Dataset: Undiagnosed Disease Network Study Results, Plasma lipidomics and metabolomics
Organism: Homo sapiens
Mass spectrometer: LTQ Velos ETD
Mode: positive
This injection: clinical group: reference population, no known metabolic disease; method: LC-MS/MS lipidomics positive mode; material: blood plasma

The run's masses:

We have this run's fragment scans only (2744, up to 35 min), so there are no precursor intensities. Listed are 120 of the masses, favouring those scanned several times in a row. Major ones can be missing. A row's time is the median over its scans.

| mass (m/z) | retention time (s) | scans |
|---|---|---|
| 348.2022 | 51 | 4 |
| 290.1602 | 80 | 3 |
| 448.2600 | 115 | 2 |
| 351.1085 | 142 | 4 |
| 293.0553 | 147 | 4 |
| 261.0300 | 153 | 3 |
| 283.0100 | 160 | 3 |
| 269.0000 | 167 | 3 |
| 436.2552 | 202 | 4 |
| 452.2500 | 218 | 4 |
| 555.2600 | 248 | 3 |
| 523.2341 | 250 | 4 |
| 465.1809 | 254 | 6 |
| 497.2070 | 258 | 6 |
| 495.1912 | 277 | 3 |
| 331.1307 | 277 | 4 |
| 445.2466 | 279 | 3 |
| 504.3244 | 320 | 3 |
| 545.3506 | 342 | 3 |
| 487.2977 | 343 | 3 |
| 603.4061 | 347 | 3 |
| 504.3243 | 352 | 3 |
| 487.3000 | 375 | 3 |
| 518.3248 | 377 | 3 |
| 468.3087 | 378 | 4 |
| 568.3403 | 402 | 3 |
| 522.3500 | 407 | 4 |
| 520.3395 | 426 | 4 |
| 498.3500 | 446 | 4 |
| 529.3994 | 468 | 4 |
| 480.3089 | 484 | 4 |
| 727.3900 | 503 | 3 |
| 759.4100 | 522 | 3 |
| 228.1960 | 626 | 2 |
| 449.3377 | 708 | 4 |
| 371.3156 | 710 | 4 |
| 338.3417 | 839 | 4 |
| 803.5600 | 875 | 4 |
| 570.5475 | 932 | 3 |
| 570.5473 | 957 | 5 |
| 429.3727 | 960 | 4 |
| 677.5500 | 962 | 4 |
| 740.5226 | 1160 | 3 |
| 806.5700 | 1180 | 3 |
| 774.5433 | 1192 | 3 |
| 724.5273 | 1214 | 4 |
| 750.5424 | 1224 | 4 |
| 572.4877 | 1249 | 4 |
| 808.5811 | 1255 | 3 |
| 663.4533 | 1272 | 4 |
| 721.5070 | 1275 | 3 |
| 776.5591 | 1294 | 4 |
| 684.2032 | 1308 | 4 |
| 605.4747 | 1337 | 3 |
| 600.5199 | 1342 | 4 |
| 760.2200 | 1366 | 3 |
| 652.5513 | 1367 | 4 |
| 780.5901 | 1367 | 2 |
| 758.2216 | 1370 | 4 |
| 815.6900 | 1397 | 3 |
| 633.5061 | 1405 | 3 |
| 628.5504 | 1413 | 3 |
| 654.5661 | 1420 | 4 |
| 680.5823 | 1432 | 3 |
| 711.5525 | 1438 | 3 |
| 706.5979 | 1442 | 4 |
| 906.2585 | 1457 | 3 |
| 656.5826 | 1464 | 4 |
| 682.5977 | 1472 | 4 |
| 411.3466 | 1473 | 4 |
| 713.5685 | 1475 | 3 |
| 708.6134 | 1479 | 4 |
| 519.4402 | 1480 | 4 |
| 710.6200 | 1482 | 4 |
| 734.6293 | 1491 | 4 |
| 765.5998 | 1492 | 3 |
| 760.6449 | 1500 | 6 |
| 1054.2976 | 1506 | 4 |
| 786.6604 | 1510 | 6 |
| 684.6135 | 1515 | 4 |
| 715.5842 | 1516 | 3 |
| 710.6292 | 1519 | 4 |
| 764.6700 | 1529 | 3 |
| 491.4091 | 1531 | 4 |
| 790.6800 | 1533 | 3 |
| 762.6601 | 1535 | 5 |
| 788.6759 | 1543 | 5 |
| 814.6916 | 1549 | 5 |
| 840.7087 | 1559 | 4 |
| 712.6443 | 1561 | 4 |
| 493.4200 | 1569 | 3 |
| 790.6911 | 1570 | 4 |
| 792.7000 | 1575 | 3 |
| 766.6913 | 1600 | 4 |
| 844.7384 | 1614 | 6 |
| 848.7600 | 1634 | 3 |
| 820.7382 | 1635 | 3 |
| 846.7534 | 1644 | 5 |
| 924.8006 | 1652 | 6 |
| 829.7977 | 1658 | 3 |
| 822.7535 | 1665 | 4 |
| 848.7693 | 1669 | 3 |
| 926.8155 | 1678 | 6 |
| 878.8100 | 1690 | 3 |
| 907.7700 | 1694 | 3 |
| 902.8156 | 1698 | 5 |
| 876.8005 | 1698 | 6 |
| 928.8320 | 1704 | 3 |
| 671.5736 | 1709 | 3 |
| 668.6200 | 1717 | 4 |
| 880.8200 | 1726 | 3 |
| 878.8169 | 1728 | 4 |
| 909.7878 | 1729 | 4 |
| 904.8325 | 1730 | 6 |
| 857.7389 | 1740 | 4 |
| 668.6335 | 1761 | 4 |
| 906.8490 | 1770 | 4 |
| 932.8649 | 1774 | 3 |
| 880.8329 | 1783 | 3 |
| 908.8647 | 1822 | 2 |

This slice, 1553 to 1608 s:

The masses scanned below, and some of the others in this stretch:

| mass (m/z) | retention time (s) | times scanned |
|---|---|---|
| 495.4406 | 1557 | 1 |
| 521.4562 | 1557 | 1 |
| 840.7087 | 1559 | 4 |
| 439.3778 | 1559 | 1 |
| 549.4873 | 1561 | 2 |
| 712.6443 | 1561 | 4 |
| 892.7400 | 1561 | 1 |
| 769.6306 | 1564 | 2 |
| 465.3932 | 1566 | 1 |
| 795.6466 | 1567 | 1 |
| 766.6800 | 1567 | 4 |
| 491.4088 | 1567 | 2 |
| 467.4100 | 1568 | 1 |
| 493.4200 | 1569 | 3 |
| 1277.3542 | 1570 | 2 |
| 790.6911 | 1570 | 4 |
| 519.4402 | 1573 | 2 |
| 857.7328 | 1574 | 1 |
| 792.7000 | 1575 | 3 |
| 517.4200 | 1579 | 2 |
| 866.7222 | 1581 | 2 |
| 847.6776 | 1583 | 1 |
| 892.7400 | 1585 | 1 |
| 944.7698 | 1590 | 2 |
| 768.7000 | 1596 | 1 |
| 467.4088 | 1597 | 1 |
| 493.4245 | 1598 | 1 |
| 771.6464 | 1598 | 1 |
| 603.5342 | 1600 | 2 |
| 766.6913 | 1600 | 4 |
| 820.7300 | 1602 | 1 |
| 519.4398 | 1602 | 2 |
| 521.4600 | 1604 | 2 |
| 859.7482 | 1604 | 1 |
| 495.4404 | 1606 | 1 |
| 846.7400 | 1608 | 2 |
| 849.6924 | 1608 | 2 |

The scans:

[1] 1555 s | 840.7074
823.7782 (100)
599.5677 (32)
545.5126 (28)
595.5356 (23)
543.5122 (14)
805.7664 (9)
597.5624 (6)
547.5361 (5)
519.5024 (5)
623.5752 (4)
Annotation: Ion formula C53H94NO6+; adduct and structure open. A better scan would help confirm this. Some main peaks are unassigned, so the spectrum may be mixed.

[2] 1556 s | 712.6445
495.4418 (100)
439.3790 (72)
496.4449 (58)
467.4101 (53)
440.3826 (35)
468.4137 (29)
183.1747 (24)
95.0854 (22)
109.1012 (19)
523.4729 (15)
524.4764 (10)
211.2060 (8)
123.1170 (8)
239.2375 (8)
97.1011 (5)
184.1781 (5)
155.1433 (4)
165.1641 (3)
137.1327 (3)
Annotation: [M+NH4]+ of TG 40:0, C43H82O6 (rule-based lipid annotation). Only the total of carbons and double bonds is known.
Peak formulas, by exact mass: m/z 95.0854 C7H11+; m/z 97.1011 C7H13+; m/z 109.1012 C8H13+; m/z 123.1170 C9H15+; m/z 155.1433 C10H19O+; m/z 183.1747 C12H23O+; m/z 211.2060 C14H27O+; m/z 239.2375 C16H31O+; m/z 439.3790 C27H51O4+; m/z 467.4101 C29H55O4+; m/z 495.4418 C31H59O4+; m/z 523.4729 C33H63O4+ loss of C10H23NO2

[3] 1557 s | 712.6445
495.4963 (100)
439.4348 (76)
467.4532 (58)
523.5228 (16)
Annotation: Ion formula probably C43H86NO6+. A better scan would help confirm this.

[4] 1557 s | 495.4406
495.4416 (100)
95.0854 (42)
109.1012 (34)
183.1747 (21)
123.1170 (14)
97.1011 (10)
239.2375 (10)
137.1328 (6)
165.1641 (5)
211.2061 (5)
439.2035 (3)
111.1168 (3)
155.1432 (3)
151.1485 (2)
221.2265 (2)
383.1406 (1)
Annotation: Ion formula probably C31H59O4+.
Peak formulas, by exact mass: m/z 95.0854 C7H11+; m/z 97.1011 C7H13+; m/z 109.1012 C8H13+; m/z 111.1168 C8H15+; m/z 123.1170 C9H15+; m/z 137.1328 C10H17+; m/z 151.1485 C11H19+; m/z 155.1432 C10H19O+; m/z 165.1641 C12H21+; m/z 183.1747 C12H23O+; m/z 211.2061 C14H27O+; m/z 221.2265 C16H29+; m/z 239.2375 C16H31O+; m/z 495.4416 C31H59O4+ (precursor)

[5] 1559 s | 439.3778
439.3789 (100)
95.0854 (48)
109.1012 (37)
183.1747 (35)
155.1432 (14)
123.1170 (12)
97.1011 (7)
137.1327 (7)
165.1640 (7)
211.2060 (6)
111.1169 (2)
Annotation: Ion formula probably C27H51O4+. Class: Glycerolipids.
Peak formulas, by exact mass: m/z 95.0854 C7H11+; m/z 97.1011 C7H13+; m/z 109.1012 C8H13+; m/z 111.1169 C8H15+; m/z 123.1170 C9H15+; m/z 137.1327 C10H17+; m/z 155.1432 C10H19O+; m/z 165.1640 C12H21+; m/z 183.1747 C12H23O+; m/z 211.2060 C14H27O+; m/z 439.3789 C27H51O4+ (precursor)

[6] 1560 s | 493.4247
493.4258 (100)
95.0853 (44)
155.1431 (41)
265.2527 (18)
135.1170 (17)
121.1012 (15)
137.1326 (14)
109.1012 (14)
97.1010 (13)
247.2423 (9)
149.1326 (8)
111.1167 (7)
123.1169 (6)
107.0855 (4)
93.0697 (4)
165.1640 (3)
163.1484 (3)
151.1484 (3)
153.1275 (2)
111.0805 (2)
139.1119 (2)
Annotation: Ion formula C31H57O4+; adduct and structure open.
Peak formulas, by exact mass: m/z 93.0697 C7H9+; m/z 95.0853 C7H11+; m/z 97.1010 C7H13+; m/z 107.0855 C8H11+; m/z 109.1012 C8H13+; m/z 111.0805 C7H11O+; m/z 111.1167 C8H15+; m/z 121.1012 C9H13+; m/z 123.1169 C9H15+; m/z 135.1170 C10H15+; m/z 137.1326 C10H17+; m/z 139.1119 C9H15O+; m/z 149.1326 C11H17+; m/z 151.1484 C11H19+; m/z 153.1275 C10H17O+; m/z 155.1431 C10H19O+; m/z 163.1484 C12H19+; m/z 165.1640 C12H21+; m/z 247.2423 C18H31+; m/z 265.2527 C18H33O+; m/z 493.4258 C31H57O4+ (precursor)

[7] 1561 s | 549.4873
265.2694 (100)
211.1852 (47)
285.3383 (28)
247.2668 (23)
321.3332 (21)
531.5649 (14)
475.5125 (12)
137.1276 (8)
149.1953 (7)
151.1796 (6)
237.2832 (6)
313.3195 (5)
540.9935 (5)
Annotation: Ion formula C35H65O4+; adduct and structure open. A better scan would help confirm this.

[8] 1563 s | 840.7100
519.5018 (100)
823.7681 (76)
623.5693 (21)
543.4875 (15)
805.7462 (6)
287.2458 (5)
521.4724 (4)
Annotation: Ion formula probably C53H94NO6+. A better scan would help confirm this.
Peak formulas, by exact mass: m/z 521.4724 C37H61O+

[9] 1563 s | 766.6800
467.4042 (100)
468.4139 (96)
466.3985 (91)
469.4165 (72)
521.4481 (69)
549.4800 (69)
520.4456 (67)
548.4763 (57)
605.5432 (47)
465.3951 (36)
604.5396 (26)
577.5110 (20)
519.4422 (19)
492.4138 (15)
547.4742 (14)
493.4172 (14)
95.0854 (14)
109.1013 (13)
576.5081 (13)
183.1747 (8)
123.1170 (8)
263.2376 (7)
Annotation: Ion formula probably C47H90NO6+. The selected precursor is its M+2 isotope peak.

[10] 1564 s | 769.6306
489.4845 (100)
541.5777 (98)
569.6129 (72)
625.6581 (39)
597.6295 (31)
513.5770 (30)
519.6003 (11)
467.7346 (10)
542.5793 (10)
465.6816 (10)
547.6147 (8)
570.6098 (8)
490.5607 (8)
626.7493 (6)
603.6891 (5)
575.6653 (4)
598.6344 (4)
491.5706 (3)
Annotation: Ion formula C47H86NaO6+; adduct and structure open. A better scan would help confirm this.

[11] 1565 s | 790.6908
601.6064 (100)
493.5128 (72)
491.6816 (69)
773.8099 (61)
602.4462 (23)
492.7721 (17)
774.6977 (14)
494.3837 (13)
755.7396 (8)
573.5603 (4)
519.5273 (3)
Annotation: Ion formula C49H92NO6+; adduct and structure open. A better scan would help confirm this. Some main peaks are unassigned, so the spectrum may be mixed.

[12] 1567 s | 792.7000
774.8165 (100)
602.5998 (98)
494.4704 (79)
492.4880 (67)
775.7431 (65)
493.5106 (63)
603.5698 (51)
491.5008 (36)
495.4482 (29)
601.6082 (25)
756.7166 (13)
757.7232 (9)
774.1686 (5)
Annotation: Ion formula probably C49H92NO6+. The selected precursor is its M+2 isotope peak.

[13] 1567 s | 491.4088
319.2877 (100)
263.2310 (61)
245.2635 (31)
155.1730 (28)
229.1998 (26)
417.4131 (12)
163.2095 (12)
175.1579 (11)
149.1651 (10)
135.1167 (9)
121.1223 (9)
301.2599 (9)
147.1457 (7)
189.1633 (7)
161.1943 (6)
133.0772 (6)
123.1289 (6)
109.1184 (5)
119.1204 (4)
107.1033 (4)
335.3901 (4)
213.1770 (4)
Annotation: Ion formula C31H55O4+; adduct and structure open. A better scan would help confirm this.

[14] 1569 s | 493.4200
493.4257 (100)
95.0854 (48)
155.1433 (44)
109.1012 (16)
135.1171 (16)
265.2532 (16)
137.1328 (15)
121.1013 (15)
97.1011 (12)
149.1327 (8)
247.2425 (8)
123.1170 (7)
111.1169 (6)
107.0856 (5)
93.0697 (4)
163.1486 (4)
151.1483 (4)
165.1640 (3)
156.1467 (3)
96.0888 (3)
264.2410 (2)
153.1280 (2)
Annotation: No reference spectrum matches. Ranked ion formulas (unconfirmed): C26H57N2O6+ 0.09. By mass alone: 165.1640 C12H21+, 163.1486 C12H19+, 155.1433 C10H19O+, 151.1483 C11H19+, 149.1327 C11H17+, 137.1328 C10H17+, 135.1171 C10H15+, 123.1170 C9H15+, 121.1013 C9H13+, 111.1169 C8H15+, 109.1012 C8H13+, 107.0856 C8H11+, 97.1011 C7H13+, 95.0854 C7H11+, 93.0697 C7H9+.

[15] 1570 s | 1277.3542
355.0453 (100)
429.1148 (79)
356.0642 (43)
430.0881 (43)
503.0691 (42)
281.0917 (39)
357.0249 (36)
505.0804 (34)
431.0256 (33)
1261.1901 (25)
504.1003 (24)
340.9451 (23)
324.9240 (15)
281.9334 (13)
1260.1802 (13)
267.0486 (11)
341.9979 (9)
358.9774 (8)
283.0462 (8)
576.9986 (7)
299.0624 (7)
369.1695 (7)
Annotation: Likely siloxane background ion. A better scan would help confirm this.

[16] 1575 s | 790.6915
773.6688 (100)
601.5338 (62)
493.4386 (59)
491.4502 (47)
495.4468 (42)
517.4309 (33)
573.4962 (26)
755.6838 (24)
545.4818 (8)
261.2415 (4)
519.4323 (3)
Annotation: Ion formula probably C49H92NO6+. A better scan would help confirm this.

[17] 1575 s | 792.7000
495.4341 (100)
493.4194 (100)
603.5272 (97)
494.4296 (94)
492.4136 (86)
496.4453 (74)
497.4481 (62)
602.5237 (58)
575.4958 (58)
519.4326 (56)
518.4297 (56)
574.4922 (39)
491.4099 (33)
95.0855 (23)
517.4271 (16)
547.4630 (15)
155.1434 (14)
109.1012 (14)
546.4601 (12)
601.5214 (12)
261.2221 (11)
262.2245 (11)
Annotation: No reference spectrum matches. No confident formula. By mass alone: 155.1434 C10H19O+, 109.1012 C8H13+, 95.0855 C7H11+.

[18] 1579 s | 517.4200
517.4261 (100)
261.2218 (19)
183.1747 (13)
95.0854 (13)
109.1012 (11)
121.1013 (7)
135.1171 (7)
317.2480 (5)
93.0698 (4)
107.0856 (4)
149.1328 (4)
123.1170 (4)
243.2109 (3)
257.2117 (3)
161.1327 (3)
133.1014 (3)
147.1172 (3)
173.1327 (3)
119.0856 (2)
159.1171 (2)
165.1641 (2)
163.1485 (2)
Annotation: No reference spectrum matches. No confident formula. By mass alone: 173.1327 C13H17+, 165.1641 C12H21+, 163.1485 C12H19+, 161.1327 C12H17+, 159.1171 C12H15+, 149.1328 C11H17+, 147.1172 C11H15+, 135.1171 C10H15+, 133.1014 C10H13+, 123.1170 C9H15+, 121.1013 C9H13+, 119.0856 C9H11+, 109.1012 C8H13+, 107.0856 C8H11+, 95.0854 C7H11+, 93.0698 C7H9+.

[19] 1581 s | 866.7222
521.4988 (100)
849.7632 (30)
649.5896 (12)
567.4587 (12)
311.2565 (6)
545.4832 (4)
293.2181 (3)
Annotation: Ion formula probably C55H96NO6+.

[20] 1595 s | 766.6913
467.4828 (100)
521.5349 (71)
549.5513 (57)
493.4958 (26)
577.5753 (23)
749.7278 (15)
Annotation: Ion formula probably C47H92NO6+. A better scan would help confirm this.

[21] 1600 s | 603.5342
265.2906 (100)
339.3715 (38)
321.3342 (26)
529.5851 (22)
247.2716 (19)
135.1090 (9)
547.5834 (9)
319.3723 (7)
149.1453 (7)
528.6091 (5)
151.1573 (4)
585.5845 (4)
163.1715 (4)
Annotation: Ion formula C39H71O4+; adduct and structure open. A better scan would help confirm this.

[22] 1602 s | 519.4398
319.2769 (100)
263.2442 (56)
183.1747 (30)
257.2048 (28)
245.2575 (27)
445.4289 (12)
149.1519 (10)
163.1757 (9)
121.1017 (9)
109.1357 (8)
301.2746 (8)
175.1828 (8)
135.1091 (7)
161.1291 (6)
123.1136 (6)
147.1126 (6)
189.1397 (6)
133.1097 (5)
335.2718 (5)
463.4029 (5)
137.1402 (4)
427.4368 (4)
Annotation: Ion formula C33H59O4+; adduct and structure open. A better scan would help confirm this.

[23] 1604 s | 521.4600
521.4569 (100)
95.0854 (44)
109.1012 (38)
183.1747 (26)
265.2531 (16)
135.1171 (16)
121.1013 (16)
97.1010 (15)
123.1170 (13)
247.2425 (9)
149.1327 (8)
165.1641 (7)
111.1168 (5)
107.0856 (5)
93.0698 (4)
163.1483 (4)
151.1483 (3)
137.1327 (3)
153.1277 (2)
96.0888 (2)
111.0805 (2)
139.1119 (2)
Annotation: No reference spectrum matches. No confident formula. By mass alone: 165.1641 C12H21+, 163.1483 C12H19+, 151.1483 C11H19+, 149.1327 C11H17+, 137.1327 C10H17+, 135.1171 C10H15+, 123.1170 C9H15+, 121.1013 C9H13+, 111.1168 C8H15+, 109.1012 C8H13+, 107.0856 C8H11+, 97.1010 C7H13+, 95.0854 C7H11+, 93.0698 C7H9+.

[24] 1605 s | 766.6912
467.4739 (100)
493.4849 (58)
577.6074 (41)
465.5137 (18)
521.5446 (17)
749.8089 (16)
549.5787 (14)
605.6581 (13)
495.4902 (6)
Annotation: Ion formula C47H92NO6+; adduct and structure open. A better scan would help confirm this.

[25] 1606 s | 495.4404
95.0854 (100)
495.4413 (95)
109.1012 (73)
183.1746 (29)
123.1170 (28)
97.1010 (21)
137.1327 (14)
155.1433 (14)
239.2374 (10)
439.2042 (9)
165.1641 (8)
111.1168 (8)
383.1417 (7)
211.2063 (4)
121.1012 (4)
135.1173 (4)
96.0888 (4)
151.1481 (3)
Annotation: Ion formula probably C31H59O4+.
Peak formulas, by exact mass: m/z 95.0854 C7H11+; m/z 97.1010 C7H13+; m/z 109.1012 C8H13+; m/z 111.1168 C8H15+; m/z 123.1170 C9H15+; m/z 137.1327 C10H17+; m/z 155.1433 C10H19O+; m/z 165.1641 C12H21+; m/z 183.1746 C12H23O+; m/z 211.2063 C14H27O+; m/z 239.2374 C16H31O+; m/z 495.4413 C31H59O4+ (precursor)

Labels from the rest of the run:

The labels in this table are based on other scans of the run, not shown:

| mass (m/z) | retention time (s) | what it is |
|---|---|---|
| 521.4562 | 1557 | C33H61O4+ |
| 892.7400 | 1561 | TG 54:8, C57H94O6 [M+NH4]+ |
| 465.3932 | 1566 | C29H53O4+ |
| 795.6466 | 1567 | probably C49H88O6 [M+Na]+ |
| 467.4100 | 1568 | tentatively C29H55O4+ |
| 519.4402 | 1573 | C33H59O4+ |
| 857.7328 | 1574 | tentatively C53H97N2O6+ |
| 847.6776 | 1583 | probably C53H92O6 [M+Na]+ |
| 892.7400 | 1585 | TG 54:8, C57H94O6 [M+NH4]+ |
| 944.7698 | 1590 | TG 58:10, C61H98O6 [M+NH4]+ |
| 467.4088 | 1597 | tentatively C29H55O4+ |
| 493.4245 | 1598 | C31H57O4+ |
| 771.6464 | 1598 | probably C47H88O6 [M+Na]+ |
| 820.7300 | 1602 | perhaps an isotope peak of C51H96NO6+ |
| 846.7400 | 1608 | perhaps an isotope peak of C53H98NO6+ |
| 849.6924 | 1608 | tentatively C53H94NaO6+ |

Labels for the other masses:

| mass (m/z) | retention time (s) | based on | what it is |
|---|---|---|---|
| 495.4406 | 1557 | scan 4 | tentatively C31H59O4+ |
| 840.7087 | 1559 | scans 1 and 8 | probably C53H94NO6+ (the spectrum may be mixed) |
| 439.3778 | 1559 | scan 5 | tentatively C27H51O4+ |
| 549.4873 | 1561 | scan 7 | probably C35H65O4+ |
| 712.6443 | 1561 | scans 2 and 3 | TG 40:0, C43H82O6 [M+NH4]+ |
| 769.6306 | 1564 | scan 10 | probably C47H86NaO6+ |
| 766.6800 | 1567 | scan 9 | perhaps an isotope peak of C47H90NO6+ |
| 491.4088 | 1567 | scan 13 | probably C31H55O4+ |
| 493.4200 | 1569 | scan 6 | C31H57O4+ |
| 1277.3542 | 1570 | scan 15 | probably a siloxane background ion |
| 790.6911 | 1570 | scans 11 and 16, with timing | probably [M+NH4]+ of the molecule that gives 795.6466 (C49H88O6) |
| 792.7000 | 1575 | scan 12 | perhaps an isotope peak of C49H92NO6+ |
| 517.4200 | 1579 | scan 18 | unlabelled |
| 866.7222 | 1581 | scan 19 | tentatively C55H96NO6+ |
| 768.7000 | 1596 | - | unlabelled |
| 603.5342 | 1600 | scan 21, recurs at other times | probably C39H71O4+ (perhaps background, or a peak's tail) |
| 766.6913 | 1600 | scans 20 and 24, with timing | probably [M+NH4]+ of the molecule that gives 771.6464 (C47H88O6) |
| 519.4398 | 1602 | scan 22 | probably C33H59O4+ |
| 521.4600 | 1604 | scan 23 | unlabelled |
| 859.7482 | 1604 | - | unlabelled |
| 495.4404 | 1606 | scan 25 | tentatively C31H59O4+ |

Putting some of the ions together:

- At 1567 s, 2 masses probably come from one molecule, C49H88O6: 795.6466 [M+Na]+ and 790.6911 [M+NH4]+.
- At 1598 s, 2 masses probably come from one molecule, C47H88O6: 771.6464 [M+Na]+ and 766.6913 [M+NH4]+.